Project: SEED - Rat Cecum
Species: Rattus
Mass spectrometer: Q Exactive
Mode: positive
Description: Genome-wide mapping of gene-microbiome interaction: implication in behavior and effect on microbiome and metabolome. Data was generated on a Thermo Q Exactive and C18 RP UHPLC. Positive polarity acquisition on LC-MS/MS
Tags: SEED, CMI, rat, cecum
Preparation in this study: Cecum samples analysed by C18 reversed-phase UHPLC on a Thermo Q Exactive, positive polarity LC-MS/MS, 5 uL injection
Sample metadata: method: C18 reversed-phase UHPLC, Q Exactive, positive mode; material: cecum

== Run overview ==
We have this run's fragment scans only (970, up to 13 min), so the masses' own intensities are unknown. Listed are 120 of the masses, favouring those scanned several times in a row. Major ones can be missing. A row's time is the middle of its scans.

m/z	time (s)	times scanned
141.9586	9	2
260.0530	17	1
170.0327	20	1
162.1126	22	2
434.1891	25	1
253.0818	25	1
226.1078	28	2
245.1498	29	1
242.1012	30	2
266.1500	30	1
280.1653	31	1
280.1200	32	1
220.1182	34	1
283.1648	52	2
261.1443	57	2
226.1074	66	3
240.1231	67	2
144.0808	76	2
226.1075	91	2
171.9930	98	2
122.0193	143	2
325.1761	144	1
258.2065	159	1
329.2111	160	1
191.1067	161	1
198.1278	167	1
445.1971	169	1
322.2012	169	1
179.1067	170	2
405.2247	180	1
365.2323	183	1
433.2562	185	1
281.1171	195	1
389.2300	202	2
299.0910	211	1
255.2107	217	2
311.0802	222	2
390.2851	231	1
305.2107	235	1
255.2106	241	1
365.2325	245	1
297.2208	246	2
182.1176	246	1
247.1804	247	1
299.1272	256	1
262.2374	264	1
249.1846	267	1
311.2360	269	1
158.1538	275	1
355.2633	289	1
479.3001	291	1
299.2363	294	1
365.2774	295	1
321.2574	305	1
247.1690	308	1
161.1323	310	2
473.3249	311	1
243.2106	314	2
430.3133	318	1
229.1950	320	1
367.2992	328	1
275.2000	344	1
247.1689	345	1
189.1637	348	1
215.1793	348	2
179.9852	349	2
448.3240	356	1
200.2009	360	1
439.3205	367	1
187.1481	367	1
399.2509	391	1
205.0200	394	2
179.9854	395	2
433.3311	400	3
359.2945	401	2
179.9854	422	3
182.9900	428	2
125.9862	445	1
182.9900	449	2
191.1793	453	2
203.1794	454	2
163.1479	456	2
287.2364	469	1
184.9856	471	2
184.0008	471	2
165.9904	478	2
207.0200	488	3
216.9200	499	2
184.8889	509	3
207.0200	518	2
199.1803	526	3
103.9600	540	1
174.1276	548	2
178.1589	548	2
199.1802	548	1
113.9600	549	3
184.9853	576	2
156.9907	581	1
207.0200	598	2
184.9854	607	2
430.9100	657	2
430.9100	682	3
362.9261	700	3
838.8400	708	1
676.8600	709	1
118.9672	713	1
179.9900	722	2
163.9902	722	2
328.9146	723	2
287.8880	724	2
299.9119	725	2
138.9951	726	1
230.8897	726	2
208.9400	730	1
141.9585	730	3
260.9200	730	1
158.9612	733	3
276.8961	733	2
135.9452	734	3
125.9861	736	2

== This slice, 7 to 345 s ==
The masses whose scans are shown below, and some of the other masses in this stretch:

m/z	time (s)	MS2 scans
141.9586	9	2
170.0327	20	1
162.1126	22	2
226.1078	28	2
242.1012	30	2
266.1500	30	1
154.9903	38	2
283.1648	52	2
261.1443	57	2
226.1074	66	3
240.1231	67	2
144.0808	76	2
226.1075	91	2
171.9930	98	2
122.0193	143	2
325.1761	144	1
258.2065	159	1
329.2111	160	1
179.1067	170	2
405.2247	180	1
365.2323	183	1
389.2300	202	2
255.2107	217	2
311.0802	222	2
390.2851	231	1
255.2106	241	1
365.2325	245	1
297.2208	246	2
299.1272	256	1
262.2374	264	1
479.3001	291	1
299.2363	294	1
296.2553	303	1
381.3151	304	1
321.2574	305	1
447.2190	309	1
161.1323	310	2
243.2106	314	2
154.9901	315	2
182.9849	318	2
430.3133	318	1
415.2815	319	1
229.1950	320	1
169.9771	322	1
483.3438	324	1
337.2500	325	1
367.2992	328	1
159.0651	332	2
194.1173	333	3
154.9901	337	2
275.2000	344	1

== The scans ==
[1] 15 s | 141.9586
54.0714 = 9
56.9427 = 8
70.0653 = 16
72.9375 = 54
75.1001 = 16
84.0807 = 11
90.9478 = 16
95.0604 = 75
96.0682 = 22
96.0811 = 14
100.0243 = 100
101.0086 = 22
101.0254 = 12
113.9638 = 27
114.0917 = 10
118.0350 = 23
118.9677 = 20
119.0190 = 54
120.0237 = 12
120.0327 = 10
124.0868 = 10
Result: Likely iron adduct ion: FeC3H4NO2+. This scan alone may not settle the call.

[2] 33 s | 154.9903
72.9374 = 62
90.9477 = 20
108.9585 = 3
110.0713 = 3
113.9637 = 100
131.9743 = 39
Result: Reads as inorganic or metal-containing ion.

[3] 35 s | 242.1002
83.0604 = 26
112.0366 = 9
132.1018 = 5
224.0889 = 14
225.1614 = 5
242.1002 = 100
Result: Ion formula C9H17NNaO5+; adduct and structure open. This scan alone may not settle the call.

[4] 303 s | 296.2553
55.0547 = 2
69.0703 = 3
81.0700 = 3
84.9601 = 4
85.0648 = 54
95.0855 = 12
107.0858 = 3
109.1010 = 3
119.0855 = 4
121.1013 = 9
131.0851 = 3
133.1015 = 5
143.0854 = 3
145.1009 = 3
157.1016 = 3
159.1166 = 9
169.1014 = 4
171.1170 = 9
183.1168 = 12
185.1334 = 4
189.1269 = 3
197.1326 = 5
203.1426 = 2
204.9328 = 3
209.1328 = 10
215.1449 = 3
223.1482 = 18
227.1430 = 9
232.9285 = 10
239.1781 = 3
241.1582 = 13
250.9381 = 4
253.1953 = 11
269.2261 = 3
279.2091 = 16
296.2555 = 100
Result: Small ions: 95.0855 C7H11+, 85.0648 C5H9O+, 81.0700 C6H9+.

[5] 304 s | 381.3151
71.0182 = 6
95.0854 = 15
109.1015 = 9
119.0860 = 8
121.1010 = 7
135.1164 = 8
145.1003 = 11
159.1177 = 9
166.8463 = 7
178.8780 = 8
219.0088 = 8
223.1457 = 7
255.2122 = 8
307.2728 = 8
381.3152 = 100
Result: Best ion formula, uncertain: C27H41O+.
Peak formulas, by exact mass: 381.3152 precursor | 159.1177 C12H15+ | 145.1003 C11H13+ | 135.1164 C10H15+ | 121.1010 C9H13+ | 119.0860 C9H11+ | 109.1015 C8H13+ | 95.0854 C7H11+
Candidates, with the chance of each: Secalciferol, C=C1CCC(O)CC1=CC=C1CCCC2(C)C1CCC2C(C)CCC(O)C(C)(C)O as [M+H-2H2O]+ (0.22) | CC(C=CC1=C(C)CCCC1(C)C)=C1C=CC(=CC=O)C(C)(C)CC(C)(C)C1 as [M+H]+ (0.05) | C=C(C)C=CCC(C)C1CCC2C3CC=C4CC(O)CCC4(C)C3=CCC12C as [M+H]+ (0.05) | Tigogenin, CC1CCC2(OC1)OC1CC3C4CCC5CC(O)CCC5(C)C4CCC3(C)C1C2C as [M+H-2H2O]+ (0.04) | other (0.64)

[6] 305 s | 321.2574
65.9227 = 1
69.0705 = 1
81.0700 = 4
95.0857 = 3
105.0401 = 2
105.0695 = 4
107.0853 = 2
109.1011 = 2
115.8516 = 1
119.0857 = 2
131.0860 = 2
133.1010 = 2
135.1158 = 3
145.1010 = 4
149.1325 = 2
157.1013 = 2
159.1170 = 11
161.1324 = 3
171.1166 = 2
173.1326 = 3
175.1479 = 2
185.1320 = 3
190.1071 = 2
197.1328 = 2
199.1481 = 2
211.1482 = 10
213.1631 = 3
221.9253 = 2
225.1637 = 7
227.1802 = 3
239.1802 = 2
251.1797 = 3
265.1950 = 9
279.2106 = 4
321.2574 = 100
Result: Best ion formula, uncertain: C24H33+. This scan alone may not settle the call.
Peak formulas, by exact mass: 321.2574 precursor | 279.2106 C21H27+ | 265.1950 C20H25+ | 251.1797 C19H23+ | 239.1802 C18H23+ | 227.1802 C17H23+ | 225.1637 C17H21+ | 213.1631 C16H21+ | 211.1482 C16H19+ | 199.1481 C15H19+ | 197.1328 C15H17+ | 185.1320 C14H17+ | 175.1479 C13H19+ | 173.1326 C13H17+ | 171.1166 C13H15+ | 161.1324 C12H17+ | 159.1170 C12H15+ | 157.1013 C12H13+ | 149.1325 C11H17+ | 145.1010 C11H13+ | 135.1158 C10H15+ | 133.1010 C10H13+ | 131.0860 C10H11+ | 119.0857 C9H11+ | 109.1011 C8H13+ | 107.0853 C8H11+ | 105.0695 C8H9+ | 95.0857 C7H11+ | 81.0700 C6H9+ | 69.0705 C5H9+

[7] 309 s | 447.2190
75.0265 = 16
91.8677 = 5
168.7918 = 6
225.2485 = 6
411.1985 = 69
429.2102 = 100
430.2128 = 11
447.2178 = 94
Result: Precursor loses 2 H2O to 411.1985. Formula candidates: C19H36NaO10+ 0.56; C25H35O5S+ 0.44. If right, neutral C19H36O10, [M+Na]+.

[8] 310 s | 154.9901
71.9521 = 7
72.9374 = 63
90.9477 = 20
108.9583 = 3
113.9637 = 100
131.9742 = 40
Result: Reads as inorganic or metal-containing ion.

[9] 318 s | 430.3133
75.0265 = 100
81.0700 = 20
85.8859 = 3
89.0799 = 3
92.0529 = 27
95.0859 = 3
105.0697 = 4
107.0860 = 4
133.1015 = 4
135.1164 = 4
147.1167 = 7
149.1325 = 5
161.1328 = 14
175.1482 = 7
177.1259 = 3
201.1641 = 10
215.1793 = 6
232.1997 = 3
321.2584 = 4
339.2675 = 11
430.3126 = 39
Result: C27H44NOS+; most likely C27H47NO3S as [M+H-2H2O]+. No structure assigned.
Peak formulas, by exact mass: 430.3126 precursor | 339.2675 C24H35O+ | 215.1793 C16H23+ | 201.1641 C15H21+ | 175.1482 C13H19+ | 161.1328 C12H17+ | 149.1325 C11H17+ | 147.1167 C11H15+ | 135.1164 C10H15+ | 133.1015 C10H13+ | 92.0529 C3H10NS+ | 81.0700 C6H9+ | 75.0265 C3H7S+
Candidates for C27H47NO3S [M+H-2H2O]+, with the chance of each: CSCCNC(=O)CCC(C)C1CCC2C3C(O)CC4CC(O)CCC4(C)C3CCC12C (0.24) | CSCCNC(=O)CCC(C)C1CCC2C3CC(O)C4CC(O)CCC4(C)C3CCC12C (in silico) (0.11) | CSCCNC(=O)CCC(C)C1CCC2C3CCC4CC(O)CCC4(C)C3CC(O)C12C (0.04) | other (0.61)

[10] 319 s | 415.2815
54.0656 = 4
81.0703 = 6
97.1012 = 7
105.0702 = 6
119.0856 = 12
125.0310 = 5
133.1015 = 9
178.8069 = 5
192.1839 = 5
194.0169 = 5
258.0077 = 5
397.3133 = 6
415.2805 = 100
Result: C24H40NaO4+; most likely C24H40O4 as [M+Na]+. No structure assigned.
Peak formulas, by exact mass: 415.2805 precursor | 133.1015 C10H13+ | 119.0856 C9H11+ | 105.0702 C8H9+ | 97.1012 C7H13+ | 81.0703 C6H9+
Candidates for C24H40O4 [M+Na]+, with the chance of each: Hyodeoxycholic acid, CC(CCC(=O)O)C1CCC2C3CC(O)C4CC(O)CCC4(C)C3CCC12C (0.06) | C=C1CCC2C(C)(COC(C)=O)CCCC2(C)C1CCC(C)CCOC(C)=O (0.05) | other (0.89)

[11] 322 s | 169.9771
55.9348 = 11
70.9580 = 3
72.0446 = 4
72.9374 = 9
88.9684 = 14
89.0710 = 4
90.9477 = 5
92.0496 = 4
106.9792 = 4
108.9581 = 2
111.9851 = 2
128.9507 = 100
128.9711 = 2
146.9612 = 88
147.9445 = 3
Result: Reads as inorganic or metal-containing ion.

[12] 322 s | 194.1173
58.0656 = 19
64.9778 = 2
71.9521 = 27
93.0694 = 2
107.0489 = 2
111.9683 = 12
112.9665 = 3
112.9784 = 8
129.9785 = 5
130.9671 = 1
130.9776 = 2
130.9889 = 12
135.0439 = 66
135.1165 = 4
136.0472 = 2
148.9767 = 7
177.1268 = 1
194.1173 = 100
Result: C11H16NO2+; most likely C11H16NO2 as [M]+. No structure assigned.
Peak formulas, by exact mass: 194.1173 precursor | 135.1165 C10H15+ | 135.0439 C8H7O2+ | 58.0656 C3H8N+
Candidates for C11H16NO2 [M]+, with the chance of each: (4-carboxyphenyl)methyl-trimethylazanium, C[N+](C)(C)Cc1ccc(C(=O)O)cc1 (0.48) | (3-carboxyphenyl)methyl-trimethylazanium, C[N+](C)(C)Cc1cccc(C(=O)O)c1 (0.03) | other (0.49)

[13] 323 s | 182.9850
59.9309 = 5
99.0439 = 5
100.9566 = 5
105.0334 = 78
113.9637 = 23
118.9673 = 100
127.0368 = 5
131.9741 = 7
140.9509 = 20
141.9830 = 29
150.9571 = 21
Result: Reads as inorganic or metal-containing ion.

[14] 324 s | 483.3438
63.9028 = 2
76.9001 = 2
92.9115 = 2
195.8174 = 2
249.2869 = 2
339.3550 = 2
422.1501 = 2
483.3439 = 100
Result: Best ion formula, uncertain: C29H48NaO4+. This scan alone may not settle the call.

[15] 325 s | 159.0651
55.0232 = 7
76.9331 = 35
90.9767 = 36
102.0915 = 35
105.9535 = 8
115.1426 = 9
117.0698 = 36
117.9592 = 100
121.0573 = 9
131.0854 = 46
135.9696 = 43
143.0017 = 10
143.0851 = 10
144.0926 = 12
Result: Reads as inorganic or metal-containing ion. This scan alone may not settle the call.

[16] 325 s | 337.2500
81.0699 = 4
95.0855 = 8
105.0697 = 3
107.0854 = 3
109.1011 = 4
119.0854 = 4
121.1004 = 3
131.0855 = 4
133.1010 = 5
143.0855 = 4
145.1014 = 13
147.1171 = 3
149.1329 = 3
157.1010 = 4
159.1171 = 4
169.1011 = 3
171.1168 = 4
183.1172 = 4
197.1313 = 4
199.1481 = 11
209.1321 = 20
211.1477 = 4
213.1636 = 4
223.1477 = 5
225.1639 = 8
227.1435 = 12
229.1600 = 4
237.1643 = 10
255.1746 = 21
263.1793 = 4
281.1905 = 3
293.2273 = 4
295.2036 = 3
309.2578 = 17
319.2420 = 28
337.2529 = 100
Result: Small ions: 171.1168 C13H15+, 159.1171 C12H15+, 157.1010 C12H13+, 149.1329 C11H17+, 147.1171 C11H15+, 145.1014 C11H13+, 143.0855 C11H11+, 133.1010 C10H13+, 131.0855 C10H11+, 119.0854 C9H11+, 109.1011 C8H13+, 107.0854 C8H11+, 105.0697 C8H9+, 95.0855 C7H11+, 81.0699 C6H9+.

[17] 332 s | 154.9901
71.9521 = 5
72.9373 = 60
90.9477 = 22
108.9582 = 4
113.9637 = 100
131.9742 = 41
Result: Reads as inorganic or metal-containing ion.

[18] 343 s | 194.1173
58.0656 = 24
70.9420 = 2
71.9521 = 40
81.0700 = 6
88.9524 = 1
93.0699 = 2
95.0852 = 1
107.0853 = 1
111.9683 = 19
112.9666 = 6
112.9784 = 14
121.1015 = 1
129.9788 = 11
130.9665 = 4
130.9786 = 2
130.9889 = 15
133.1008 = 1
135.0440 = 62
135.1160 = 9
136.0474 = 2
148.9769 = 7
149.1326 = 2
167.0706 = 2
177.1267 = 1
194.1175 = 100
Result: C11H16NO2+; most likely C11H16NO2 as [M]+. No structure assigned.

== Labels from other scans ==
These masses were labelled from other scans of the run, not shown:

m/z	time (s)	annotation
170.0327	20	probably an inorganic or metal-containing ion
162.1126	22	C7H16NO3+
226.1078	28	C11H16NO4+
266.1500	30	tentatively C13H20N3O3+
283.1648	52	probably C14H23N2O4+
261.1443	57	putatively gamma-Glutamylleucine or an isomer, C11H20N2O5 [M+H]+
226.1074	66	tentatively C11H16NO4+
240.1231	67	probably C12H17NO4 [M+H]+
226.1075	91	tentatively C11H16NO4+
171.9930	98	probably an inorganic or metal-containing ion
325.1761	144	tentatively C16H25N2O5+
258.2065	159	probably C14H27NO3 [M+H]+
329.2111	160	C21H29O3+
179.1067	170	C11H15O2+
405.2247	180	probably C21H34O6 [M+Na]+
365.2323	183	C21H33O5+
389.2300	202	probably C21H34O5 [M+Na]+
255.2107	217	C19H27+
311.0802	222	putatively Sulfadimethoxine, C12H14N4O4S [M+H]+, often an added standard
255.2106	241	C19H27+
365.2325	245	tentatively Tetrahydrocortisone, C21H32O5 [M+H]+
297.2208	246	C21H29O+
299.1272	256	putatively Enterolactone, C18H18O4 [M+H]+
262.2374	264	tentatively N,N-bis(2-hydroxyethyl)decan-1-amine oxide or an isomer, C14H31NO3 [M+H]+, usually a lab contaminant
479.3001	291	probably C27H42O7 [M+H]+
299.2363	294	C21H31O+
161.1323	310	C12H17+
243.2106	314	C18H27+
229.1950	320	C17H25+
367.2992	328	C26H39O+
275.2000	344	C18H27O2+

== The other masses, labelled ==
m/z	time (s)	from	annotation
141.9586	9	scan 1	probably an iron adduct ion
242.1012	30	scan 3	probably C9H17NNaO5+
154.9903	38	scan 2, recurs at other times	probably an inorganic or metal-containing ion (perhaps background, or a peak's tail)
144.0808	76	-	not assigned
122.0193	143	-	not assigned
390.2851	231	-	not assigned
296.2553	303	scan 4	not assigned
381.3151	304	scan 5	tentatively C27H41O+
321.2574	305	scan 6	tentatively C24H33+
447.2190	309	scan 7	not assigned
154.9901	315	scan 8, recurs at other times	probably an inorganic or metal-containing ion (perhaps background, or a peak's tail)
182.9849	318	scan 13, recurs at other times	probably an inorganic or metal-containing ion (perhaps background, or a peak's tail)
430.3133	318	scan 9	probably C27H47NO3S [M+H-2H2O]+
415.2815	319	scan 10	probably C24H40O4 [M+Na]+
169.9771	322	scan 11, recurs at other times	probably an inorganic or metal-containing ion (perhaps background, or a peak's tail)
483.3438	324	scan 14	tentatively C29H48NaO4+
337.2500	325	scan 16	not assigned
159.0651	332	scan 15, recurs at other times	probably an inorganic or metal-containing ion (perhaps background, or a peak's tail)
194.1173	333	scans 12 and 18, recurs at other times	probably C11H16NO2 [M]+ (perhaps background, or a peak's tail)
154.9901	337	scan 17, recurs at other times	probably an inorganic or metal-containing ion (perhaps background, or a peak's tail)